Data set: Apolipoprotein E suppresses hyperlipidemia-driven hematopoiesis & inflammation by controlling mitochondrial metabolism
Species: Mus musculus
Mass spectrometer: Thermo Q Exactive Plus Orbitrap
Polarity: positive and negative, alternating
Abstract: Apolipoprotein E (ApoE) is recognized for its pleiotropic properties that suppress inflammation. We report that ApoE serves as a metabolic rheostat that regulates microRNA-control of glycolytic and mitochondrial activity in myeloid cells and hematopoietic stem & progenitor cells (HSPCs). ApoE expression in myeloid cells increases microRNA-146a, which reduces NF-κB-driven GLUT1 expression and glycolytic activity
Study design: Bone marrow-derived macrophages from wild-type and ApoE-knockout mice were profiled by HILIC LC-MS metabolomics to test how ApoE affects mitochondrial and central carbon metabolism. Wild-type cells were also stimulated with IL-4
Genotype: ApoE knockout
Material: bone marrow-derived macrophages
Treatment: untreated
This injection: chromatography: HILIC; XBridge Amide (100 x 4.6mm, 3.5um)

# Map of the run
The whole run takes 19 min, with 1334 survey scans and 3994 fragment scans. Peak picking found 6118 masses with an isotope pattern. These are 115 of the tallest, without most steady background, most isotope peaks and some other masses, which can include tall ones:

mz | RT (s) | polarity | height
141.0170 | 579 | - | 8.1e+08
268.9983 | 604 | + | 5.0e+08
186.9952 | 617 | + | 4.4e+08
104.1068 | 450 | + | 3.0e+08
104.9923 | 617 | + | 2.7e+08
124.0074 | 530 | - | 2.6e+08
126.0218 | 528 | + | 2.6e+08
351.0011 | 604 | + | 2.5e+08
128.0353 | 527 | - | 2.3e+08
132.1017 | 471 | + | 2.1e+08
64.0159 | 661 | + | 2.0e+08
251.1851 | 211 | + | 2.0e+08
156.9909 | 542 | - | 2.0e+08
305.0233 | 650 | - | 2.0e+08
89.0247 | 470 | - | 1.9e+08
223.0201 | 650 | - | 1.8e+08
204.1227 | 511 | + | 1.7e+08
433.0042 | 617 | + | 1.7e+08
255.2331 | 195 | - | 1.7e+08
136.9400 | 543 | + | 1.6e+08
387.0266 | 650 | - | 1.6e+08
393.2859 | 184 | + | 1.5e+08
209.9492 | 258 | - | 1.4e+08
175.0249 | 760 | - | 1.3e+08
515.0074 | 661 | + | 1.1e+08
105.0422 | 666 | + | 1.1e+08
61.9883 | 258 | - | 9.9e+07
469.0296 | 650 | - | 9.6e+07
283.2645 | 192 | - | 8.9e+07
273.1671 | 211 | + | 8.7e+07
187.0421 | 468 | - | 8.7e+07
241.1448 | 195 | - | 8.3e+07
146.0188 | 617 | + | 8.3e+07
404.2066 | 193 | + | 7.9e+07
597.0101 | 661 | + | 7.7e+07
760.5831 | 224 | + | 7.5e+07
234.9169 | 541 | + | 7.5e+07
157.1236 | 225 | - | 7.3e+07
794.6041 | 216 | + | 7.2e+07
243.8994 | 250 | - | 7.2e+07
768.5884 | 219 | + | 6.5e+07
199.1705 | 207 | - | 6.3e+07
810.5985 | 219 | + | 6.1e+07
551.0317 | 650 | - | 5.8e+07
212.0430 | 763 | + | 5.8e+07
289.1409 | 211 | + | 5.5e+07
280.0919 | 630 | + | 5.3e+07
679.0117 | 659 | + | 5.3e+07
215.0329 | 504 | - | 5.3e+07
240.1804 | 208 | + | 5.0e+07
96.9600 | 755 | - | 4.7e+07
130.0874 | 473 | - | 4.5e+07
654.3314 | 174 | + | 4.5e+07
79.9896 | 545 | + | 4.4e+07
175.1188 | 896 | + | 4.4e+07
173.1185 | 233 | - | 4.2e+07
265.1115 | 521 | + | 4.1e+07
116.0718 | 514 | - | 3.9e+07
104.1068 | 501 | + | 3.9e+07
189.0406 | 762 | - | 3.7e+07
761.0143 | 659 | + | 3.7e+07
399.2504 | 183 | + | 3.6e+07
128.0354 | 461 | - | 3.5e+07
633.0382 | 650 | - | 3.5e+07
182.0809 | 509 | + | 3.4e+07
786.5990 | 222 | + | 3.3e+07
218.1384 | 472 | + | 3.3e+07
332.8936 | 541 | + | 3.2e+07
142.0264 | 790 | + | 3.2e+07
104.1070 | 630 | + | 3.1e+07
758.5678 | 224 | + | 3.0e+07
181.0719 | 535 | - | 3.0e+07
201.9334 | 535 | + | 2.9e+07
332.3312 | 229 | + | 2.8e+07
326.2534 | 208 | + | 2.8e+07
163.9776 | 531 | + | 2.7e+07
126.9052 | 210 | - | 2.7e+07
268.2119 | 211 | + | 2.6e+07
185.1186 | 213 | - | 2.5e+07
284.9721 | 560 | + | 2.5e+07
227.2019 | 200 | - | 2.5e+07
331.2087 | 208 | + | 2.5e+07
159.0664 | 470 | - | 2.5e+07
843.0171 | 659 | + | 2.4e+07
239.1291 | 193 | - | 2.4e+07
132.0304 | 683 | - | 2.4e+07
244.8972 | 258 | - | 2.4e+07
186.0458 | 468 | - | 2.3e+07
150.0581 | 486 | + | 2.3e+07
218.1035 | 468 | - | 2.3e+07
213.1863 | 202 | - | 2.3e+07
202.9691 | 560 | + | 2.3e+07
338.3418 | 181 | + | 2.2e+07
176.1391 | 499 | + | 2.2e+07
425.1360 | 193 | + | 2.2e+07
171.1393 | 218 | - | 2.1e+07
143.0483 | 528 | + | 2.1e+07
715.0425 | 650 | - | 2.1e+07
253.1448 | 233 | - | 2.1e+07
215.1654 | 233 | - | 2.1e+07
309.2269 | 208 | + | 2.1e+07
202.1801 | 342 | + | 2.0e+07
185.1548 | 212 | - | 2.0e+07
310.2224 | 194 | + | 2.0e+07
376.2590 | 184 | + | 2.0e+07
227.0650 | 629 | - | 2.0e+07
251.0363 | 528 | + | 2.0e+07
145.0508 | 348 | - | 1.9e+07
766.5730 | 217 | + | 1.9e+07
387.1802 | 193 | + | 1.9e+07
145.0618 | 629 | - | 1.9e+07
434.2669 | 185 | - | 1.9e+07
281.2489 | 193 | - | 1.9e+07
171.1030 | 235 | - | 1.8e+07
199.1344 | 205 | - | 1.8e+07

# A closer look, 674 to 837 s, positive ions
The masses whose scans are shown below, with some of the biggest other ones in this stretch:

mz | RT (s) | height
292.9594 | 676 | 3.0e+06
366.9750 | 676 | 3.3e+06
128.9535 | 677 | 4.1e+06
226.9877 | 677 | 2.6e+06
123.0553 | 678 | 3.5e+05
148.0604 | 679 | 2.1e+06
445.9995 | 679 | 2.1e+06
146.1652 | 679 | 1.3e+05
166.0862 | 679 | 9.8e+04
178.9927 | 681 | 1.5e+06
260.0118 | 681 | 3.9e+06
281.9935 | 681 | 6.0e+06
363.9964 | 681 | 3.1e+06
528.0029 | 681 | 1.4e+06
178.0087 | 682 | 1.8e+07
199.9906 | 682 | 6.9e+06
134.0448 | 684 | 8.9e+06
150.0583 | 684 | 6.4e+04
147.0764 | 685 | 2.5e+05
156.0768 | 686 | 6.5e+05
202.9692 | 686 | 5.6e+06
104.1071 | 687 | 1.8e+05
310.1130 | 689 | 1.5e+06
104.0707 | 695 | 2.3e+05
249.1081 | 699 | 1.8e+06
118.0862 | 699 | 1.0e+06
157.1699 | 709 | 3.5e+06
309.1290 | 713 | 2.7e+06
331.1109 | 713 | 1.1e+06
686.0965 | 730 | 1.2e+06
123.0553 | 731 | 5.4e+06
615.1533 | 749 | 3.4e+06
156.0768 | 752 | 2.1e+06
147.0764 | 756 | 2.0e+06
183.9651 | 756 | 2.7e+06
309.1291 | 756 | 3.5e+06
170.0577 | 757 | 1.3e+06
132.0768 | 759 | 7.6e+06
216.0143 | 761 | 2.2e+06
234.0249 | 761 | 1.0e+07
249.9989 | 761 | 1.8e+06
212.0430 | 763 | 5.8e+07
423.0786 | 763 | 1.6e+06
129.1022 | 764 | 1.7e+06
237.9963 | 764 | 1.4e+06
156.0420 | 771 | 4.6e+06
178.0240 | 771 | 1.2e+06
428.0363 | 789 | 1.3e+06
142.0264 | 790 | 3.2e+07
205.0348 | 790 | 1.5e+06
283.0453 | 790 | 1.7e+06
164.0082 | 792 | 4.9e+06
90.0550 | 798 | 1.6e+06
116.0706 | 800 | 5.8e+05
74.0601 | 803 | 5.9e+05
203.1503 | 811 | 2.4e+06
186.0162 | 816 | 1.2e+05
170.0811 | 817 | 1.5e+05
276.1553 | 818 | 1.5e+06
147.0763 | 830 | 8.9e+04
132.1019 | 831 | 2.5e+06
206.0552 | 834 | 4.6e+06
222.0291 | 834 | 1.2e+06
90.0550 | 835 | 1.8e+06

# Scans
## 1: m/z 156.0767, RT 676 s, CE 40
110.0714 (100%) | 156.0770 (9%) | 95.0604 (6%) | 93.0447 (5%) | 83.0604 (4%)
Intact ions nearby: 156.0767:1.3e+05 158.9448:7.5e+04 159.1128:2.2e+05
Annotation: Likely histidine, NC(Cc1c[nH]cn1)C(=O)O (C6H9N3O2, [M+H]+). Class: Carboxylic acids and derivatives.
Fragment ions:
  m/z 93.0447 C5H5N2+ loss of CH5NO2
  m/z 95.0604 C5H7N2+ loss of CH3NO2
  m/z 110.0714 C5H8N3+ histidine immonium
  m/z 156.0770 precursor
Candidates for C6H9N3O2 [M+H]+, with the chance of each:
  histidine, NC(Cc1c[nH]cn1)C(=O)O (75%)
  something else (25%)

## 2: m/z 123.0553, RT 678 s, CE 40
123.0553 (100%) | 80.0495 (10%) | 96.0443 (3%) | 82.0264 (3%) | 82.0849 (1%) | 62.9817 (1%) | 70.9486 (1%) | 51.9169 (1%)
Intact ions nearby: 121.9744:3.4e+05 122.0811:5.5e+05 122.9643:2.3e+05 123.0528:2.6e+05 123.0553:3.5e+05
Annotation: The ion is C6H7N2O+.
Fragment ions:
  m/z 80.0495 C5H6N+ loss of HNCO
  m/z 96.0443 C5H6NO+ loss of HCN
  m/z 123.0553 precursor

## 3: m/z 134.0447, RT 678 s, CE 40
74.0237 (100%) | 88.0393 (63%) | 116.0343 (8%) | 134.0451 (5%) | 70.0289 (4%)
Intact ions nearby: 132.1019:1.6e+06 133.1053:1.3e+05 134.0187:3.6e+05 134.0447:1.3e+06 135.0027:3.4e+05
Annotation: Aspartic acid, NC(CC(=O)O)C(=O)O; C4H7NO4, [M+H]+. No standard was run. Class: Carboxylic acids and derivatives.
Fragment ions:
  m/z 70.0289 C3H4NO+ loss of CH2O2 + H2O
  m/z 74.0237 C2H4NO2+ loss of C2H4O2
  m/z 88.0393 C3H6NO2+ loss of CH2O2
  m/z 116.0343 C4H6NO3+ loss of H2O
  m/z 134.0451 precursor
Candidates for C4H7NO4 [M+H]+, with the chance of each:
  Aspartic acid, NC(CC(=O)O)C(=O)O (97%)
  something else (3%)

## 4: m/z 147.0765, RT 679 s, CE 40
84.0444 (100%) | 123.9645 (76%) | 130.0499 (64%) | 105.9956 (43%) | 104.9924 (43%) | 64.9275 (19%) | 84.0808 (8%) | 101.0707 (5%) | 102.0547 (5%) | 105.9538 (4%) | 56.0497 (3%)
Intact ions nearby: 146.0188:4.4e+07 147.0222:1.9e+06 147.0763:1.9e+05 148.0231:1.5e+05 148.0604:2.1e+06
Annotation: [M+H]+ of C5H10N2O3; best candidate, uncertain: Glutamine, NC(=O)CCC(N)C(=O)O. Much of the strong signal is not assigned to this ion. The spectrum may be mixed.

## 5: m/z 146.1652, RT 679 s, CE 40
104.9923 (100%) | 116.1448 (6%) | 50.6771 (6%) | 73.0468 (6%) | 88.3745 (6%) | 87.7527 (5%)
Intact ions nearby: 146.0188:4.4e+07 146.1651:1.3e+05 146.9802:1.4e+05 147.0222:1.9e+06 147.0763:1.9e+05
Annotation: Best ion formula, uncertain: C7H20N3+. Much of the strong signal is not assigned to this ion. The spectrum may be mixed.

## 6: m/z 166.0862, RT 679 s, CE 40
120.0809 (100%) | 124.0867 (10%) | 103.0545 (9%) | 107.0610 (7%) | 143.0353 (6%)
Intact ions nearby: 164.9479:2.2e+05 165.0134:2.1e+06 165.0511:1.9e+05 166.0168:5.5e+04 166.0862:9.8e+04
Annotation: C9H12NO2+; most likely C9H11NO2 as [M+H]+. No structure assigned.
Fragment ions:
  m/z 103.0545 C8H7+ loss of CH5NO2
  m/z 120.0809 C8H10N+ loss of CH2O2
Candidates for C9H11NO2 [M+H]+, with the chance of each:
  Phenylalanine, NC(Cc1ccccc1)C(=O)O (36%)
  something else (64%)

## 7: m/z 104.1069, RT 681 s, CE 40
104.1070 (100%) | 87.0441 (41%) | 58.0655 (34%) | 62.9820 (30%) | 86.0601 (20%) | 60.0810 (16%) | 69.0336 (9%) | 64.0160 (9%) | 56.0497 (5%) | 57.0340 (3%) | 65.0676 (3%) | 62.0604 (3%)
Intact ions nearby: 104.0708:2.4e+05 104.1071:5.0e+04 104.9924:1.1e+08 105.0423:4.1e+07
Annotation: The ion is C5H14NO+. The spectrum may be mixed.

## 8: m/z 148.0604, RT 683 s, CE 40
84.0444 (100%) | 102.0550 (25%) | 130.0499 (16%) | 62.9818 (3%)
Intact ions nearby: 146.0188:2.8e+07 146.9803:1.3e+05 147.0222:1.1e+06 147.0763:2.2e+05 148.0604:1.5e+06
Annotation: [M+H]+, C5H9NO4, NC(CCC(=O)O)C(=O)O, glutamic acid [level 2]. Compound class: Carboxylic acids and derivatives.
Fragment ions:
  m/z 84.0444 C4H6NO+ loss of CH2O2 + H2O
  m/z 102.0550 C4H8NO2+ loss of CH2O2
  m/z 130.0499 C5H8NO3+ loss of H2O

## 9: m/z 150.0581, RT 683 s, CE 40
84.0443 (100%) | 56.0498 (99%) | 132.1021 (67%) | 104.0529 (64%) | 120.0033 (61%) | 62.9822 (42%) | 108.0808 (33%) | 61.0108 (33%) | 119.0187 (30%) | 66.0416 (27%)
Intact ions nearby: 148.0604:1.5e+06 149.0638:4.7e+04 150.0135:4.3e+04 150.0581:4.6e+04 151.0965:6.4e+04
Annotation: The ion is C5H12NO2S+. Class: Carboxylic acids and derivatives.
Fragment ions:
  m/z 56.0498 C3H6N+ loss of C2H6O2S
  m/z 61.0108 C2H5S+ loss of C3H7NO2
  m/z 84.0443 C4H6NO+
  m/z 104.0529 C4H10NS+ loss of CH2O2

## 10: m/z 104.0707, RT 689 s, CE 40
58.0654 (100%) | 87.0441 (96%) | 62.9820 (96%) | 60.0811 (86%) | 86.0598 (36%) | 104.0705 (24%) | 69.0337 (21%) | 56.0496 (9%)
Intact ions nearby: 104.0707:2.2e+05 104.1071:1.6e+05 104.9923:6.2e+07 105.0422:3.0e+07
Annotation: C4H10NO2+; most likely C4H9NO2 as [M+H]+. No structure assigned.
Fragment ions:
  m/z 56.0496 C3H6N+ loss of CH4O2
  m/z 58.0654 C3H8N+ loss of CH2O2
  m/z 60.0811 C3H10N+ loss of CO2
  m/z 69.0337 C4H5O+ loss of H2O + NH3
  m/z 86.0598 C4H8NO+ loss of H2O
  m/z 87.0441 C4H7O2+ loss of NH3
  m/z 104.0705 precursor
Candidates for C4H9NO2 [M+H]+, with the chance of each:
  gamma-Aminobutyric acid, NCCCC(=O)O (32%)
  2-aminobutyric acid, CCC(N)C(=O)O (3%)
  something else (65%)

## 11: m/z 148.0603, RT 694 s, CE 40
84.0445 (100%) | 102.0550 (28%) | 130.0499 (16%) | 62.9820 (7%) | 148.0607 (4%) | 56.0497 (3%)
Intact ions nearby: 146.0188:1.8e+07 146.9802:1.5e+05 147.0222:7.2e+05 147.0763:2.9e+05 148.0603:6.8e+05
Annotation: [M+H]+ of glutamic acid (C5H9NO4); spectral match. NC(CCC(=O)O)C(=O)O. Compound class: Organic acids and derivatives > Carboxylic acids and derivatives.
Fragment ions:
  m/z 56.0497 C3H6N+ loss of C2H4O4
  m/z 84.0445 C4H6NO+ loss of CH2O2 + H2O
  m/z 102.0550 C4H8NO2+ loss of CH2O2
  m/z 130.0499 C5H8NO3+ loss of H2O
  m/z 148.0607 precursor

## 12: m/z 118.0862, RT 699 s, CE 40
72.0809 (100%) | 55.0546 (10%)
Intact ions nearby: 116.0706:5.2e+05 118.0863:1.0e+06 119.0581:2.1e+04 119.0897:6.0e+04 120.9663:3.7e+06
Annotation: The ion is C5H12NO2+. Class: Carboxylic acids and derivatives.
Fragment ions:
  m/z 55.0546 C4H7+ loss of CH5NO2
  m/z 72.0809 C4H10N+ loss of CH2O2

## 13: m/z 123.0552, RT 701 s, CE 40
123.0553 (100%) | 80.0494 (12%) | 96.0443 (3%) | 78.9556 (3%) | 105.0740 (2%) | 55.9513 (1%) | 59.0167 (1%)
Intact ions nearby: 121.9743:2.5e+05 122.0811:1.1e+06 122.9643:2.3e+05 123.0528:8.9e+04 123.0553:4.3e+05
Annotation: Nicotinamide, NC(=O)c1cccnc1; C6H6N2O, [M+H]+. No standard was run. Class: Pyridines and derivatives.
Fragment ions:
  m/z 80.0494 C5H6N+ loss of HNCO
  m/z 96.0443 C5H6NO+ loss of HCN
  m/z 123.0553 precursor
Candidates for C6H6N2O [M+H]+, with the chance of each:
  Nicotinamide, NC(=O)c1cccnc1 (91%)
  something else (9%)

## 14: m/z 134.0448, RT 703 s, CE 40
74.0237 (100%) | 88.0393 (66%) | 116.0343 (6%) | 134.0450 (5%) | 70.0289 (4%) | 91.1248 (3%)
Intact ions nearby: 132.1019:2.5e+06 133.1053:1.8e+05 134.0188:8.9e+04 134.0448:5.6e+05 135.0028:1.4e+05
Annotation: Aspartic acid, NC(CC(=O)O)C(=O)O; C4H7NO4, [M+H]+. No standard was run. Class: Carboxylic acids and derivatives.
Fragment ions:
  m/z 74.0237 C2H4NO2+ loss of C2H4O2
  m/z 88.0393 C3H6NO2+ loss of CH2O2
  m/z 116.0343 C4H6NO3+ loss of H2O
  m/z 134.0450 precursor
Candidates for C4H7NO4 [M+H]+, with the chance of each:
  Aspartic acid, NC(CC(=O)O)C(=O)O (97%)
  something else (3%)

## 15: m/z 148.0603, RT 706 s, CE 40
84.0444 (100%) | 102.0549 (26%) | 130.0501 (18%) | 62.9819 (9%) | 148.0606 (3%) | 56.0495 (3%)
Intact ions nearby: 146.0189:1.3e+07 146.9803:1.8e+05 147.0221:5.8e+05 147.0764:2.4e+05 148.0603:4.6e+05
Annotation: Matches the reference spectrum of glutamic acid. Formula C5H9NO4, ion [M+H]+, structure NC(CCC(=O)O)C(=O)O. Belongs to Organic acids and derivatives / Carboxylic acids and derivatives.
Fragment ions:
  m/z 56.0495 C3H6N+ loss of C2H4O4
  m/z 84.0444 C4H6NO+ loss of CH2O2 + H2O
  m/z 102.0549 C4H8NO2+ loss of CH2O2
  m/z 130.0501 C5H8NO3+ loss of H2O
  m/z 148.0606 precursor

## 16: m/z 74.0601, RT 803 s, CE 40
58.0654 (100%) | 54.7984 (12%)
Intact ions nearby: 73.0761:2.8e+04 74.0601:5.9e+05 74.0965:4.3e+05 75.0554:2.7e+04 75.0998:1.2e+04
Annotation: The ion is C3H8NO+. This scan alone may not settle the call.

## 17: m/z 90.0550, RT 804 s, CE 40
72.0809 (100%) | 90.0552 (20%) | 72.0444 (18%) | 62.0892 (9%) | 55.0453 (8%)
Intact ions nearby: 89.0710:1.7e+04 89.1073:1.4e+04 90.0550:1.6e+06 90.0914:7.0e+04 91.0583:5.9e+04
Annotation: The ion is C3H8NO2+. Possibly formed in the source. Much of the strong signal is not assigned to this ion.

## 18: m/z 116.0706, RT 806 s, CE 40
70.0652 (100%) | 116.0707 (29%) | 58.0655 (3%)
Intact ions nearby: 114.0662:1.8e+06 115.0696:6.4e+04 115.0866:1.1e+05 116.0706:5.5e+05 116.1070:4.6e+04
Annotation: [M+H]+ of C5H9NO2; best candidate, uncertain: Proline, O=C(O)C1CCCN1. Class: Carboxylic acids and derivatives.
Fragment ions:
  m/z 70.0652 C4H8N+ loss of CH2O2
  m/z 116.0707 precursor
Candidates for C5H9NO2 [M+H]+, with the chance of each:
  Proline, O=C(O)C1CCCN1 (52%)
  something else (48%)

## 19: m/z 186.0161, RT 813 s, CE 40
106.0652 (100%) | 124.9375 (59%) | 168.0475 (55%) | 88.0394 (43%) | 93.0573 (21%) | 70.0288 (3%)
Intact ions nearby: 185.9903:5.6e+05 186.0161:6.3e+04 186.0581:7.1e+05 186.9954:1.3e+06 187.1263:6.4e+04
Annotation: The ion is C3H9NO6P+. The spectrum may be mixed.

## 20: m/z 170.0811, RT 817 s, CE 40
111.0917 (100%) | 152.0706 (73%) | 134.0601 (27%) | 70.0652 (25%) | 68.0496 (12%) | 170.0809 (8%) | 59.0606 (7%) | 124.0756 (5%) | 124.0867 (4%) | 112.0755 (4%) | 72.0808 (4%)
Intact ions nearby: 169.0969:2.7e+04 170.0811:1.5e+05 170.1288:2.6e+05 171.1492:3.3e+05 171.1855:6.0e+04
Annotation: The ion is C8H12NO3+. Class: Pyridines and derivatives. The spectrum may be mixed.
Fragment ions:
  m/z 68.0496 C4H6N+
  m/z 70.0652 C4H8N+
  m/z 112.0755 C6H10NO+ loss of C2H2O2
  m/z 124.0756 C7H10NO+ loss of CH2O2
  m/z 134.0601 C8H8NO+ loss of 2 H2O
  m/z 152.0706 C8H10NO2+ loss of H2O
  m/z 170.0809 precursor

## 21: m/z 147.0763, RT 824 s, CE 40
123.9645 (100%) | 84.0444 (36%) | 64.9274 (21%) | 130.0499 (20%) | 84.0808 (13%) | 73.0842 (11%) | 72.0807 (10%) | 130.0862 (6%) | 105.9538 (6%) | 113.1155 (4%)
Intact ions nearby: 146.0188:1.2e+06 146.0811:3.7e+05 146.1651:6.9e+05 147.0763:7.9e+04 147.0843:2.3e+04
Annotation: The ion is C5H11N2O3+. Much of the strong signal is not assigned to this ion. The spectrum may be mixed.

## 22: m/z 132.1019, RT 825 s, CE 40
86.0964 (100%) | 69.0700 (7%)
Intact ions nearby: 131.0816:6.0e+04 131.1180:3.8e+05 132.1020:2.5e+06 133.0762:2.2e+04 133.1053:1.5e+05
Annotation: Tentatively Isoleucine, CCC(C)C(N)C(=O)O or a related isomer (C6H13NO2, [M+H]+). Class: Carboxylic acids and derivatives.
Fragment ions:
  m/z 69.0700 C5H9+ loss of CH5NO2
  m/z 86.0964 C5H12N+ loss of CH2O2
Candidates for C6H13NO2 [M+H]+, with the chance of each:
  Isoleucine, CCC(C)C(N)C(=O)O (26%)
  Leucine, CC(C)CC(N)C(=O)O (9%)
  Norleucine, CCCCC(N)C(=O)O (3%)
  something else (62%)

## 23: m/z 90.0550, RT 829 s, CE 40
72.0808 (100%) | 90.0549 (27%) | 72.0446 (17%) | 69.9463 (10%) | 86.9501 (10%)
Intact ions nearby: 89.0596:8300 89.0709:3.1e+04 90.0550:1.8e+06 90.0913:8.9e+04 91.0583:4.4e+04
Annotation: Best ion formula, uncertain: C3H8NO2+. Possibly formed in the source. Much of the strong signal is not assigned to this ion.

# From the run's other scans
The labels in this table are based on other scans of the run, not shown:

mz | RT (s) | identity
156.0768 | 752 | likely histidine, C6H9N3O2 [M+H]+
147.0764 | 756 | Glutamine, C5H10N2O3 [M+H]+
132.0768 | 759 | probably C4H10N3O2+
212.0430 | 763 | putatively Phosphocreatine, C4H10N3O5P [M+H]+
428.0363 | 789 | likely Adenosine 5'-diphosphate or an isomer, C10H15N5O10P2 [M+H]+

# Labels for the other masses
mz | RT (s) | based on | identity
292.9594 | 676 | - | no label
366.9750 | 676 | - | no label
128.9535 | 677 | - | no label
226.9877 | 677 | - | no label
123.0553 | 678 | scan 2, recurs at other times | C6H7N2O+ (perhaps background, or a peak's tail)
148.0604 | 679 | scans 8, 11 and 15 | putatively glutamic acid, C5H9NO4 [M+H]+
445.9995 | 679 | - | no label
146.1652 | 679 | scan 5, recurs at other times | tentatively C7H20N3+ (the spectrum may be mixed) (perhaps background, or a peak's tail)
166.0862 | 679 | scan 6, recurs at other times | probably C9H11NO2 [M+H]+ (perhaps background, or a peak's tail)
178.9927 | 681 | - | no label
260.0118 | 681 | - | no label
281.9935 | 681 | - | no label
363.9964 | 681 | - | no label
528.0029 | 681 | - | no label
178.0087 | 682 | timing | probably [M+2Na-H]+ of the molecule that gives 134.0448 (Aspartic acid)
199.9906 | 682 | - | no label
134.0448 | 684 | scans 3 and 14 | Aspartic acid, C4H7NO4 [M+H]+
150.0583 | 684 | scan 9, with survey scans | probably an isotope peak of 148.0604, and not the ion that its scan alone suggests
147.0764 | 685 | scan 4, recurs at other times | tentatively Glutamine, C5H10N2O3 [M+H]+ (the spectrum may be mixed) (perhaps background, or a peak's tail)
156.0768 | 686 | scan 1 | likely histidine, C6H9N3O2 [M+H]+
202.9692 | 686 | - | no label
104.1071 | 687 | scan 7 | probably C5H14NO+ (the spectrum may be mixed)
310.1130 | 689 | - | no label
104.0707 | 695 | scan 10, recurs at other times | probably C4H9NO2 [M+H]+ (perhaps background, or a peak's tail)
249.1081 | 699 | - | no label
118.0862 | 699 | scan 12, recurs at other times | C5H12NO2+ (perhaps background, or a peak's tail)
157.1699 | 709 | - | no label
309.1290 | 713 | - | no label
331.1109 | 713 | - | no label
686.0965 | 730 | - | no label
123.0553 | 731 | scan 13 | Nicotinamide, C6H6N2O [M+H]+
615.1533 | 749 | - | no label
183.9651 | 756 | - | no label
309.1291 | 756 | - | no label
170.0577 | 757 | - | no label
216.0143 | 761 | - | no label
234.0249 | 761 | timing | probably [M+Na]+ of the molecule that gives 212.0430 (putatively Phosphocreatine)
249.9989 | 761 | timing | probably [M+K]+ of the molecule that gives 212.0430 (putatively Phosphocreatine)
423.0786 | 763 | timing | probably [2M+H]+ of the molecule that gives 212.0430 (putatively Phosphocreatine)
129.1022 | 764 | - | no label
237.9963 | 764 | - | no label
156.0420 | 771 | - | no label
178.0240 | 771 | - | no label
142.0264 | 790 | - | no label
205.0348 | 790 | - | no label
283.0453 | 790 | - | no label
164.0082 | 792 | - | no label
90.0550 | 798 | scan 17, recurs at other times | probably C3H8NO2+ (the spectrum may be mixed) (perhaps background, or a peak's tail)
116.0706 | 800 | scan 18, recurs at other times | tentatively Proline, C5H9NO2 [M+H]+ (perhaps background, or a peak's tail)
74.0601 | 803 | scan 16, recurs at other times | probably C3H8NO+ (perhaps background, or a peak's tail)
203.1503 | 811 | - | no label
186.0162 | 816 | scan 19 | probably C3H9NO6P+ (the spectrum may be mixed)
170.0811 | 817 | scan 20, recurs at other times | C8H12NO3+ (the spectrum may be mixed) (perhaps background, or a peak's tail)
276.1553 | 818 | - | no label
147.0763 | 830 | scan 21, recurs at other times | probably C5H11N2O3+ (the spectrum may be mixed) (perhaps background, or a peak's tail)
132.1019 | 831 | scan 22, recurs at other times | tentatively Isoleucine or an isomer, C6H13NO2 [M+H]+ (perhaps background, or a peak's tail)
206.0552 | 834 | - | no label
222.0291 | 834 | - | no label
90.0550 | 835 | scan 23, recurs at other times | tentatively C3H8NO2+ (the spectrum may be mixed) (perhaps background, or a peak's tail)

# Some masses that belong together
- At 684 s, 2 masses probably come from one molecule, Aspartic acid (C4H7NO4): 134.0448 [M+H]+ and 178.0087 [M+2Na-H]+.
- At 763 s, 4 masses probably come from one molecule, putatively Phosphocreatine (C4H10N3O5P): 212.0430 [M+H]+, 234.0249 [M+Na]+, 249.9989 [M+K]+ and 423.0786 [2M+H]+.